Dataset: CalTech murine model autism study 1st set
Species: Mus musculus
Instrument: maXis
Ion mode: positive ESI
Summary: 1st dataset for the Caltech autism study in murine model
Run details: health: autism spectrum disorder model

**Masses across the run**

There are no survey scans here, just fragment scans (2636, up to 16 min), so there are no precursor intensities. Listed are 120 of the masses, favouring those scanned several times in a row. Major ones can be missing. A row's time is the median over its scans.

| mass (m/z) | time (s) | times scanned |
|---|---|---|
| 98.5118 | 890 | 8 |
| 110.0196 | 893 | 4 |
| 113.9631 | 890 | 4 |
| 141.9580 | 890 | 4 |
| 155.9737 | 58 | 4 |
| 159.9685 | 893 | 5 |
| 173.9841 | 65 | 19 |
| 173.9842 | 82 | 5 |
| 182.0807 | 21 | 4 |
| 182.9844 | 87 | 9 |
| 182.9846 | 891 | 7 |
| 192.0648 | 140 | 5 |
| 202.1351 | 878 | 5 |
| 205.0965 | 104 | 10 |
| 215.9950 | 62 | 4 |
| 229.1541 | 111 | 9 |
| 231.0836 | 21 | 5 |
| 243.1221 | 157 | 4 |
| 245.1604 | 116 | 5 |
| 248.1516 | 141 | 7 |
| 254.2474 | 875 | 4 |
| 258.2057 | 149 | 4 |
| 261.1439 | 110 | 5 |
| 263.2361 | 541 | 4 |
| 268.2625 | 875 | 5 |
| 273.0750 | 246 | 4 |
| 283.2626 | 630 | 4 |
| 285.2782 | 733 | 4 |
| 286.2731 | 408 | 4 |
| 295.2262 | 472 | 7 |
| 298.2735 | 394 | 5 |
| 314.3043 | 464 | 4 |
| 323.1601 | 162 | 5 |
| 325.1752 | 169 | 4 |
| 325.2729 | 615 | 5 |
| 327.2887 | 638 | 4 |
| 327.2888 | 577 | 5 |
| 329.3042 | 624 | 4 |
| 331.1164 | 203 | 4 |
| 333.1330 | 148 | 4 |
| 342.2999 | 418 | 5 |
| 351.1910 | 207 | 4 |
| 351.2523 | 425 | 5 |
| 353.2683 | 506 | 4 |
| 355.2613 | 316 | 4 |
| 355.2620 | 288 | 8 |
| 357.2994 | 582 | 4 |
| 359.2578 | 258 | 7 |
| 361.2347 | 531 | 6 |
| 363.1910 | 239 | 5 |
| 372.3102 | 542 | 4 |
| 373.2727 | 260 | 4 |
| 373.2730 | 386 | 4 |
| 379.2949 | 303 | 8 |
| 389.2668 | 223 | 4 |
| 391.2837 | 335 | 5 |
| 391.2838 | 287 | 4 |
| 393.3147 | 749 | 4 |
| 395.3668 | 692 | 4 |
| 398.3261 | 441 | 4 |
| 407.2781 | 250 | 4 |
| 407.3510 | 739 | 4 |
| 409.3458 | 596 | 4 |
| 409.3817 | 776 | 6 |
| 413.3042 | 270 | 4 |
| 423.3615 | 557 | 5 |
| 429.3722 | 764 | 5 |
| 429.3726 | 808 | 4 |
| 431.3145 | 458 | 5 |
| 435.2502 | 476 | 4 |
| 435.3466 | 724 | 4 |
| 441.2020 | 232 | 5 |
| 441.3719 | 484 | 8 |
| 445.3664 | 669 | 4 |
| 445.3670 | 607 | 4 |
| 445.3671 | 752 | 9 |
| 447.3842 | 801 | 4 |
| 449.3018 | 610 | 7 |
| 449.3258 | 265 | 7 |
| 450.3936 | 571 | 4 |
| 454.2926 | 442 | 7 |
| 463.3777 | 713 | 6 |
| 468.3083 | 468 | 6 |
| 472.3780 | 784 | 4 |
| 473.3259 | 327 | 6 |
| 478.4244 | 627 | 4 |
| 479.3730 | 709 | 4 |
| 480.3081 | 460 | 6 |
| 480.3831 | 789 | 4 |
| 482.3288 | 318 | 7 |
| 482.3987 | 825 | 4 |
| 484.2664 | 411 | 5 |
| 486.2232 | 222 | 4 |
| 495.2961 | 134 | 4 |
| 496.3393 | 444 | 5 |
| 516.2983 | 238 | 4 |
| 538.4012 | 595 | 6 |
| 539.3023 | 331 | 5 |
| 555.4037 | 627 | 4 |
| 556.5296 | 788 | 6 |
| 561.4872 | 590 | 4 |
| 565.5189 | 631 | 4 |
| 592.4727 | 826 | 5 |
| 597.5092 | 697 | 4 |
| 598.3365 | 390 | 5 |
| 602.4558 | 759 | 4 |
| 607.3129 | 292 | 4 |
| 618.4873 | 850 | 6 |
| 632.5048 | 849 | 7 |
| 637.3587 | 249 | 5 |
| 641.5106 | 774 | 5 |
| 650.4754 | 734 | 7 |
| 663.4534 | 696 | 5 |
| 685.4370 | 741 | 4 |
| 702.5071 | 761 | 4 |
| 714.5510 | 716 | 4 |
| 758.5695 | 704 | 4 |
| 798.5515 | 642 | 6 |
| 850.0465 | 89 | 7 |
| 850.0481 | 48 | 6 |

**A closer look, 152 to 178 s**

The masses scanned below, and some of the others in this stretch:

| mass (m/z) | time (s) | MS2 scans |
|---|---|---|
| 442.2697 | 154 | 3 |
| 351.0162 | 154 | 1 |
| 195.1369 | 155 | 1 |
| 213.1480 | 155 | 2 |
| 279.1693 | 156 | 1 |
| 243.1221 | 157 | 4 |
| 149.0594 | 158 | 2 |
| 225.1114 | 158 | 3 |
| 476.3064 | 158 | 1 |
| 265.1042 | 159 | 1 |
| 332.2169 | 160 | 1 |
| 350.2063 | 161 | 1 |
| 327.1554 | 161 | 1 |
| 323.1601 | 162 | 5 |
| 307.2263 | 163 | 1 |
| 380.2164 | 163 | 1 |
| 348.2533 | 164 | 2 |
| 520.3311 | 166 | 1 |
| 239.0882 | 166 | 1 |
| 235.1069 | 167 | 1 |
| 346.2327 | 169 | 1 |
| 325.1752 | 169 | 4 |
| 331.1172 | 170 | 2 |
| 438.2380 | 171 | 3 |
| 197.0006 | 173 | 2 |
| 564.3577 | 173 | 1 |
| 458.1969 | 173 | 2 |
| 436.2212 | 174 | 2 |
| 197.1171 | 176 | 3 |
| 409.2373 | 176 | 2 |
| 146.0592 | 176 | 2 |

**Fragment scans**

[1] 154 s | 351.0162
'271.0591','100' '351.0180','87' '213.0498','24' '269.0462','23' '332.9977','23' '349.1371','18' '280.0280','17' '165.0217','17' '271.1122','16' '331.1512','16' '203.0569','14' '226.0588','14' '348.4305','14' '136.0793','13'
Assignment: Neutral losses: SO3 to 271.0591. No formula scored well. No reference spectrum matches.

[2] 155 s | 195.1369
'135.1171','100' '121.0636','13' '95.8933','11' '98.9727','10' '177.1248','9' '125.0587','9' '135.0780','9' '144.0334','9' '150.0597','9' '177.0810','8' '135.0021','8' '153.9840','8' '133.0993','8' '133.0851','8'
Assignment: C12H19O2+; most likely C12H18O2 as [M+H]+. No structure assigned.
Structure candidates for C12H18O2 [M+H]+, most likely first: C=C(C)C1CC=C(C)C(OC(C)=O)C1 0.36; (4-prop-1-en-2-ylcyclohexen-1-yl)methyl acetate, C=C(C)C1CC=C(COC(C)=O)CC1 0.03; other 0.61
Peak formulas, by exact mass: 121.0636 C8H9O+ loss of C4H10O; 125.0587 C7H9O2+ loss of C5H10; 135.1171 C10H15+ loss of C2H4O2

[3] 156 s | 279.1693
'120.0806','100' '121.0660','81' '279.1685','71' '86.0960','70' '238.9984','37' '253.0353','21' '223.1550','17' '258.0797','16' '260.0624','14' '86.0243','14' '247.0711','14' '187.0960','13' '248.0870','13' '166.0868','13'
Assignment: C15H23N2O3+; most likely C15H22N2O3 as [M+H]+. No structure assigned.

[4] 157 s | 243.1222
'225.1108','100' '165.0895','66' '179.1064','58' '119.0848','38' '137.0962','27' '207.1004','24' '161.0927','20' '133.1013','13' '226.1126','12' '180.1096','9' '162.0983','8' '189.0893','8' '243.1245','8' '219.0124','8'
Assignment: Ion formula C12H19O5+; adduct and structure open. Another ion of the same compound would help confirm this.
Peak formulas, by exact mass: 119.0848 C9H11+; 133.1013 C10H13+; 137.0962 C9H13O+; 165.0895 C10H13O2+ loss of C2H6O3; 179.1064 C11H15O2+ loss of CH2O2 + H2O; 207.1004 C12H15O3+ loss of 2 H2O; 225.1108 C12H17O4+ loss of H2O; 243.1245 C12H19O5+ precursor

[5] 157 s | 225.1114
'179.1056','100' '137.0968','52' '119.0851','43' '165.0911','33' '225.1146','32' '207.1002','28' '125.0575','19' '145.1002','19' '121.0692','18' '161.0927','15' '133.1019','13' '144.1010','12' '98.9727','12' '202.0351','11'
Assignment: Ion formula C12H17O4+; adduct and structure open.
Peak formulas, by exact mass: 119.0851 C9H11+; 145.1002 C11H13+ loss of CH4O4; 165.0911 C10H13O2+ loss of C2H4O2; 179.1056 C11H15O2+ loss of CH2O2; 207.1002 C12H15O3+ loss of H2O

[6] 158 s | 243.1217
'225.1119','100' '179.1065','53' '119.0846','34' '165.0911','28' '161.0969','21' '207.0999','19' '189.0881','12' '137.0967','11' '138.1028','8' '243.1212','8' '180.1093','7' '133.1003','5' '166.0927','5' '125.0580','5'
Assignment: C12H19O5+; most likely C12H18O5 as [M+H]+. No structure assigned.
Structure candidates for C12H18O5 [M+H]+, most likely first: O=C(O)CCC12CCCCC1(O)OC(=O)CC2 0.10; O=C(O)CCC1(CCC(=O)O)CCCCC1=O 0.09; O=C(O)CCCCC1C(=O)CCC1CC(=O)O (in silico) 0.07; CC1CCC(CC(=O)O)C(CCC(=O)O)C1=O 0.05; 3-[3-(2-carboxyethyl)-2-oxocyclohexyl]propanoic acid, O=C(O)CCC1CCCC(CCC(=O)O)C1=O 0.04; other 0.65
Peak formulas, by exact mass: 119.0846 C9H11+; 133.1003 C10H13+; 165.0911 C10H13O2+ loss of C2H6O3; 179.1065 C11H15O2+ loss of CH2O2 + H2O; 225.1119 C12H17O4+ loss of H2O; 243.1212 C12H19O5+ precursor

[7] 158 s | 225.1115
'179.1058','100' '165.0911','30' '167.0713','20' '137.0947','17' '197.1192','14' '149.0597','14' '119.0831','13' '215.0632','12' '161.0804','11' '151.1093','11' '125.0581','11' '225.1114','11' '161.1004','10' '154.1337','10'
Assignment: Appears at about the same time as scan 6, and together they fit one molecule, C12H18O5, as [M+H]+ there and [M+H-H2O]+ here. That would make the ion C12H17O4+.
Peak formulas, by exact mass: 137.0947 C9H13O+ loss of C3H4O3; 149.0597 C9H9O2+ loss of C3H8O2; 161.0804 C7H13O4+ loss of C5H4; 165.0911 C10H13O2+ loss of C2H4O2; 179.1058 C11H15O2+ loss of CH2O2; 225.1114 C12H17O4+ precursor

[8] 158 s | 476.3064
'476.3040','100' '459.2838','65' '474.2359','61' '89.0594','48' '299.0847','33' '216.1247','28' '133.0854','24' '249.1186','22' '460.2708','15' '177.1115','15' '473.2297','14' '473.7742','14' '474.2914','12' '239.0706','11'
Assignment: Ion formula probably C20H46NO11+.

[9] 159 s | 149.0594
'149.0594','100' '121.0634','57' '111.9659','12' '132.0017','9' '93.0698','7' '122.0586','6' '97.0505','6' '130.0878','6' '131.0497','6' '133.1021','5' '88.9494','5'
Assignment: C9H9O2+; most likely C9H8O2 as [M+H]+. No structure assigned.

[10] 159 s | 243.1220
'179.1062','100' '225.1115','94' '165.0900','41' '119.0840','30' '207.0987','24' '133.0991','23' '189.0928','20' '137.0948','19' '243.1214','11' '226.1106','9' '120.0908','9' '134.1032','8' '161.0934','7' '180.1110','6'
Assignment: Ion formula C12H19O5+; adduct and structure open. Another ion of the same compound would help confirm this.
Peak formulas, by exact mass: 137.0948 C9H13O+; 165.0900 C10H13O2+ loss of C2H6O3; 179.1062 C11H15O2+ loss of CH2O2 + H2O; 225.1115 C12H17O4+ loss of H2O; 243.1214 C12H19O5+ precursor

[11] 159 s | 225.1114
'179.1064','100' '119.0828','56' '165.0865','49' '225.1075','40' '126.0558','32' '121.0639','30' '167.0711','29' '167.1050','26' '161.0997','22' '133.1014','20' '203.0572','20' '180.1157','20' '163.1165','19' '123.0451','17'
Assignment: Comes out with scan 6, and together they fit one molecule, C12H18O5, as [M+H]+ there and [M+H-H2O]+ here. So this ion is probably C12H17O4+.

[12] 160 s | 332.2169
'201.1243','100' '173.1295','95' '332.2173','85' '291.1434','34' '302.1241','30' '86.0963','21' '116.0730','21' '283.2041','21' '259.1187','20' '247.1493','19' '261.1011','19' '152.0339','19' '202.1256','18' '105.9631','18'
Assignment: Small ions: 86.0963 C5H12N+. Commonly read as 86.0963 (leucine or isoleucine immonium), though other structures fit. No formula scored well. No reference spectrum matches.

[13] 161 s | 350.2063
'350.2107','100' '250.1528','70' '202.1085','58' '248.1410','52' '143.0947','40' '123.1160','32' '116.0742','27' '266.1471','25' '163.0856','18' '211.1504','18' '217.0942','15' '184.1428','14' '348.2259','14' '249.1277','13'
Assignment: Small ions: 123.1160 C9H15+. No formula scored well. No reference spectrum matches.

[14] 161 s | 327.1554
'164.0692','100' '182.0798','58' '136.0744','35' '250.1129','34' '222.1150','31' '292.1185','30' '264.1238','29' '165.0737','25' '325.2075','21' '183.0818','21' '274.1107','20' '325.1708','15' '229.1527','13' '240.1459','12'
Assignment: Ion formula C15H23N2O6+; adduct and structure open. This scan alone may not settle the call.

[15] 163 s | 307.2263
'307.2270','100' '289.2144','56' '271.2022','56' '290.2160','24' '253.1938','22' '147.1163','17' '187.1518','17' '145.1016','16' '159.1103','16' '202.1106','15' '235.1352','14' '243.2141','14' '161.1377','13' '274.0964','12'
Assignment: Ion formula C19H31O3+; adduct and structure open.

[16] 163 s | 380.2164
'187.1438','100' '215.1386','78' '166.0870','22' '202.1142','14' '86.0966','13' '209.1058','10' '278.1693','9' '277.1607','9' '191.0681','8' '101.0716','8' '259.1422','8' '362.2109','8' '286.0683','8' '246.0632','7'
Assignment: C19H30N3O5+; most likely C19H29N3O5 as [M+H]+. No structure assigned.
Structure candidates for C19H29N3O5 [M+H]+, most likely first: Thr-Ile-Phe, CCC(C)C(NC(=O)C(N)C(C)O)C(=O)NC(Cc1ccccc1)C(=O)O 0.15; Thr-Leu-Phe, CC(C)CC(NC(=O)C(N)C(C)O)C(=O)NC(Cc1ccccc1)C(=O)O 0.14; other 0.71
Peak formulas, by exact mass: 86.0966 C5H12N+; 101.0716 C4H9N2O+; 187.1438 C9H19N2O2+; 209.1058 C14H13N2+; 215.1386 C10H19N2O3+; 259.1422 C15H19N2O2+; 278.1693 C11H24N3O5+

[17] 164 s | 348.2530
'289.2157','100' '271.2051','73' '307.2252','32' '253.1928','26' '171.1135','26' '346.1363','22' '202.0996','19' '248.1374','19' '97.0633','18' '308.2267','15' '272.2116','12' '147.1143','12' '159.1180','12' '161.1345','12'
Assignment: Ion formula C21H34NO3+; adduct and structure open.
Peak formulas, by exact mass: 271.2051 C19H27O+ loss of C2H7NO2; 272.2116 C19H28O+•; 289.2157 C19H29O2+ loss of C2H5NO; 307.2252 C19H31O3+ loss of C2H3N

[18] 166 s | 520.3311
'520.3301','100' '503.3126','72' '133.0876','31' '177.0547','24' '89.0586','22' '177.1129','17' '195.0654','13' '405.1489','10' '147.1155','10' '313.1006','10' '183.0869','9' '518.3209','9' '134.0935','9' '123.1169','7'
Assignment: Ion formula probably C22H50NO12+.

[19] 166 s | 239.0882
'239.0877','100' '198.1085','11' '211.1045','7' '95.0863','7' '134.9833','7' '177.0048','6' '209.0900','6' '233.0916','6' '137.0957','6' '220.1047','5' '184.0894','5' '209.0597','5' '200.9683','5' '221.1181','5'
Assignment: Small ions: 137.0957 C9H13O+. No formula scored well. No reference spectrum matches.

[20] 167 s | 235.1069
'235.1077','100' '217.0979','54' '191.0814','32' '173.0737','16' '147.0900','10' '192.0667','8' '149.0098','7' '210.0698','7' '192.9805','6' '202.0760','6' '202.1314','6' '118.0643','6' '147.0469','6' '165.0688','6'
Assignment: Ion formula C12H15N2O3+; adduct and structure open.

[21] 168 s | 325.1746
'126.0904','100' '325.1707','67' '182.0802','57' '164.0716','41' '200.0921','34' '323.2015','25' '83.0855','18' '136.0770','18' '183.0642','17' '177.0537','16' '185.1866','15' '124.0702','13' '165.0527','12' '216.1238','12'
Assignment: Small ions: 83.0855 C6H11+. No formula scored well. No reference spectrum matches.

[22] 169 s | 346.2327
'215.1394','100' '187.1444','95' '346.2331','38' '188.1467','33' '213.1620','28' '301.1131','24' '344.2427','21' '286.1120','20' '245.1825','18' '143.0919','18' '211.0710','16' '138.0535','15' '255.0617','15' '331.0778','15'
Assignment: Ion formula probably C16H32N3O5+. Some main peaks are unassigned, so the spectrum may be mixed.

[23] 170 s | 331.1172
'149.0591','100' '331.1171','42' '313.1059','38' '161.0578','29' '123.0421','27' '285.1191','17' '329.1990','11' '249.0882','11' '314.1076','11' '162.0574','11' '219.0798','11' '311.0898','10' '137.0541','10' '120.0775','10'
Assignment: C18H19O6+; most likely C18H18O6 as [M+H]+. No structure assigned.
Peak formulas, by exact mass: 149.0591 C9H9O2+; 219.0798 C16H11O+; 313.1059 C18H17O5+ loss of H2O; 331.1171 C18H19O6+ precursor

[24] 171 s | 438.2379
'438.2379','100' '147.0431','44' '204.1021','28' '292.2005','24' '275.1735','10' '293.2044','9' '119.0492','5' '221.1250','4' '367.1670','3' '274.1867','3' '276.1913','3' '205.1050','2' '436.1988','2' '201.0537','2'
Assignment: Formula C25H31N3O4, ion [M+H]+. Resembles Dicoumaroyl Spermidine (O=C(C=Cc1ccc(O)cc1)NCCCNCCCCNC(=O)C=Cc1ccc(O)cc1) but not peak for peak; possibly an isomer.
Peak formulas, by exact mass: 119.0492 C8H7O+; 147.0431 C9H7O2+; 204.1021 C12H14NO2+; 275.1735 C16H23N2O2+; 292.2005 C16H26N3O2+; 438.2379 C25H32N3O4+ precursor

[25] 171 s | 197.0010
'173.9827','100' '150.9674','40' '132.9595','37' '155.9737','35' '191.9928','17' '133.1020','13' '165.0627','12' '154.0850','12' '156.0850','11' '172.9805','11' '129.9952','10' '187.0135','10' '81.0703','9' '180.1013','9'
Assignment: Likely inorganic or metal-containing ion.

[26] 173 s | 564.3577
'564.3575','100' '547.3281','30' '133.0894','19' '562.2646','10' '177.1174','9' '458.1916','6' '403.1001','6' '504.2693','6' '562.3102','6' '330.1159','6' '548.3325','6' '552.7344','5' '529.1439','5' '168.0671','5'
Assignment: [M+NH4]+ of C24H50O13, probably dodecaethylene glycol, OCCOCCOCCOCCOCCOCCOCCOCCOCCOCCOCCOCCO.

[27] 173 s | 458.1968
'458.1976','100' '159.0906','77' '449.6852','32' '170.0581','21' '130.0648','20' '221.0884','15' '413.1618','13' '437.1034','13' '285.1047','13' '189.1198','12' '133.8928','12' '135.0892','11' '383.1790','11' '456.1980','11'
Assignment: Small ions: 159.0906 C10H11N2+, 130.0648 C9H8N+. Commonly read as 159.0906 (tryptophan immonium), 130.0648 (indole methylene), though other structures fit. No formula scored well. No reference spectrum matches.

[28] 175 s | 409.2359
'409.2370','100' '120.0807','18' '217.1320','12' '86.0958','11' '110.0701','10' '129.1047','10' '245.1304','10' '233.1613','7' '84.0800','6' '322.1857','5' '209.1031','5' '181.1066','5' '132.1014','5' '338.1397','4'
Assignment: Small ions: 132.1014 C6H14NO2+, 120.0807 C8H10N+, 86.0958 C5H12N+, 84.0800 C5H10N+. Commonly read as 120.0807 (phenylalanine immonium), 86.0958 (leucine or isoleucine immonium), 84.0800 (lysine or pipecolate immonium), though other structures fit. No formula scored well. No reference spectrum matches.

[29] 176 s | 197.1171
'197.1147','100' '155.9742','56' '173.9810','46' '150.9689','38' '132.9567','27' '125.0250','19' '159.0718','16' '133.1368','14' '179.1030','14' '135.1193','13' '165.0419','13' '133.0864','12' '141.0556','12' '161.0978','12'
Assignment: Neutral losses: C4H8 to 141.0556. No formula scored well. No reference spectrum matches.

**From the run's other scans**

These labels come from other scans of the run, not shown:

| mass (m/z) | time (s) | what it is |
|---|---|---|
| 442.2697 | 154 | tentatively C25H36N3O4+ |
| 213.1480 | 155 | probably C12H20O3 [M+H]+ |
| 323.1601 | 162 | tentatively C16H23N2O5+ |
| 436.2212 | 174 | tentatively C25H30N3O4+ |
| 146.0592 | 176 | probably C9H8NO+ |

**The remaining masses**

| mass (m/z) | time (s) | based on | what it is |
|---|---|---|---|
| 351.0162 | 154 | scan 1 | unknown |
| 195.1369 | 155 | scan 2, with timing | probably [M+H-H2O]+ of the molecule that gives 213.1480 (C12H20O3) |
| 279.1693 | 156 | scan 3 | probably C15H22N2O3 [M+H]+ |
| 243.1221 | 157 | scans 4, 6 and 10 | probably C12H18O5 [M+H]+ |
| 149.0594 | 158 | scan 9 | probably C9H8O2 [M+H]+ |
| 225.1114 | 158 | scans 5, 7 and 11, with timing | probably [M+H-H2O]+ of the molecule that gives 243.1221 (C12H18O5) |
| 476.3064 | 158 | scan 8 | tentatively C20H46NO11+, in a PEG-type series, so probably a contaminant |
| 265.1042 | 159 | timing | probably [M+Na]+ of the molecule that gives 243.1221 (C12H18O5) |
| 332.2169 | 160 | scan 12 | unknown |
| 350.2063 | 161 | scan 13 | unknown |
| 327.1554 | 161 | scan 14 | probably C15H23N2O6+ |
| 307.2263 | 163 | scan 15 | probably C19H31O3+ |
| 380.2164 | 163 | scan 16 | probably C19H29N3O5 [M+H]+ |
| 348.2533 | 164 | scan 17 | C21H34NO3+ |
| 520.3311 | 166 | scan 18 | tentatively C22H50NO12+, in a PEG-type series, so probably a contaminant |
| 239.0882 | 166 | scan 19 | unknown |
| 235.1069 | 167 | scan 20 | probably C12H15N2O3+ |
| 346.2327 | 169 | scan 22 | tentatively C16H32N3O5+ (the spectrum may be mixed) |
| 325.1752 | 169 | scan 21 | unknown |
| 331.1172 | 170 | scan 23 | probably C18H18O6 [M+H]+ |
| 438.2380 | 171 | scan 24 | tentatively Dicoumaroyl Spermidine or an isomer, C25H31N3O4 [M+H]+ |
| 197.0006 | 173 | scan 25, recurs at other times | probably an inorganic or metal-containing ion (perhaps background, or a peak's tail) |
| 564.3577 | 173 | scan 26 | likely dodecaethylene glycol, C24H50O13 [M+NH4]+, usually a lab contaminant |
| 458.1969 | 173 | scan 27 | unknown |
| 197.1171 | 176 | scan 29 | unknown |
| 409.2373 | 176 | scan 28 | unknown |

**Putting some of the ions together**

- At 155 s, 2 masses probably come from one molecule, C12H20O3: 213.1480 [M+H]+ and 195.1369 [M+H-H2O]+.
- At 157 s, 3 masses probably come from one molecule, C12H18O5: 243.1221 [M+H]+, 265.1042 [M+Na]+ and 225.1114 [M+H-H2O]+.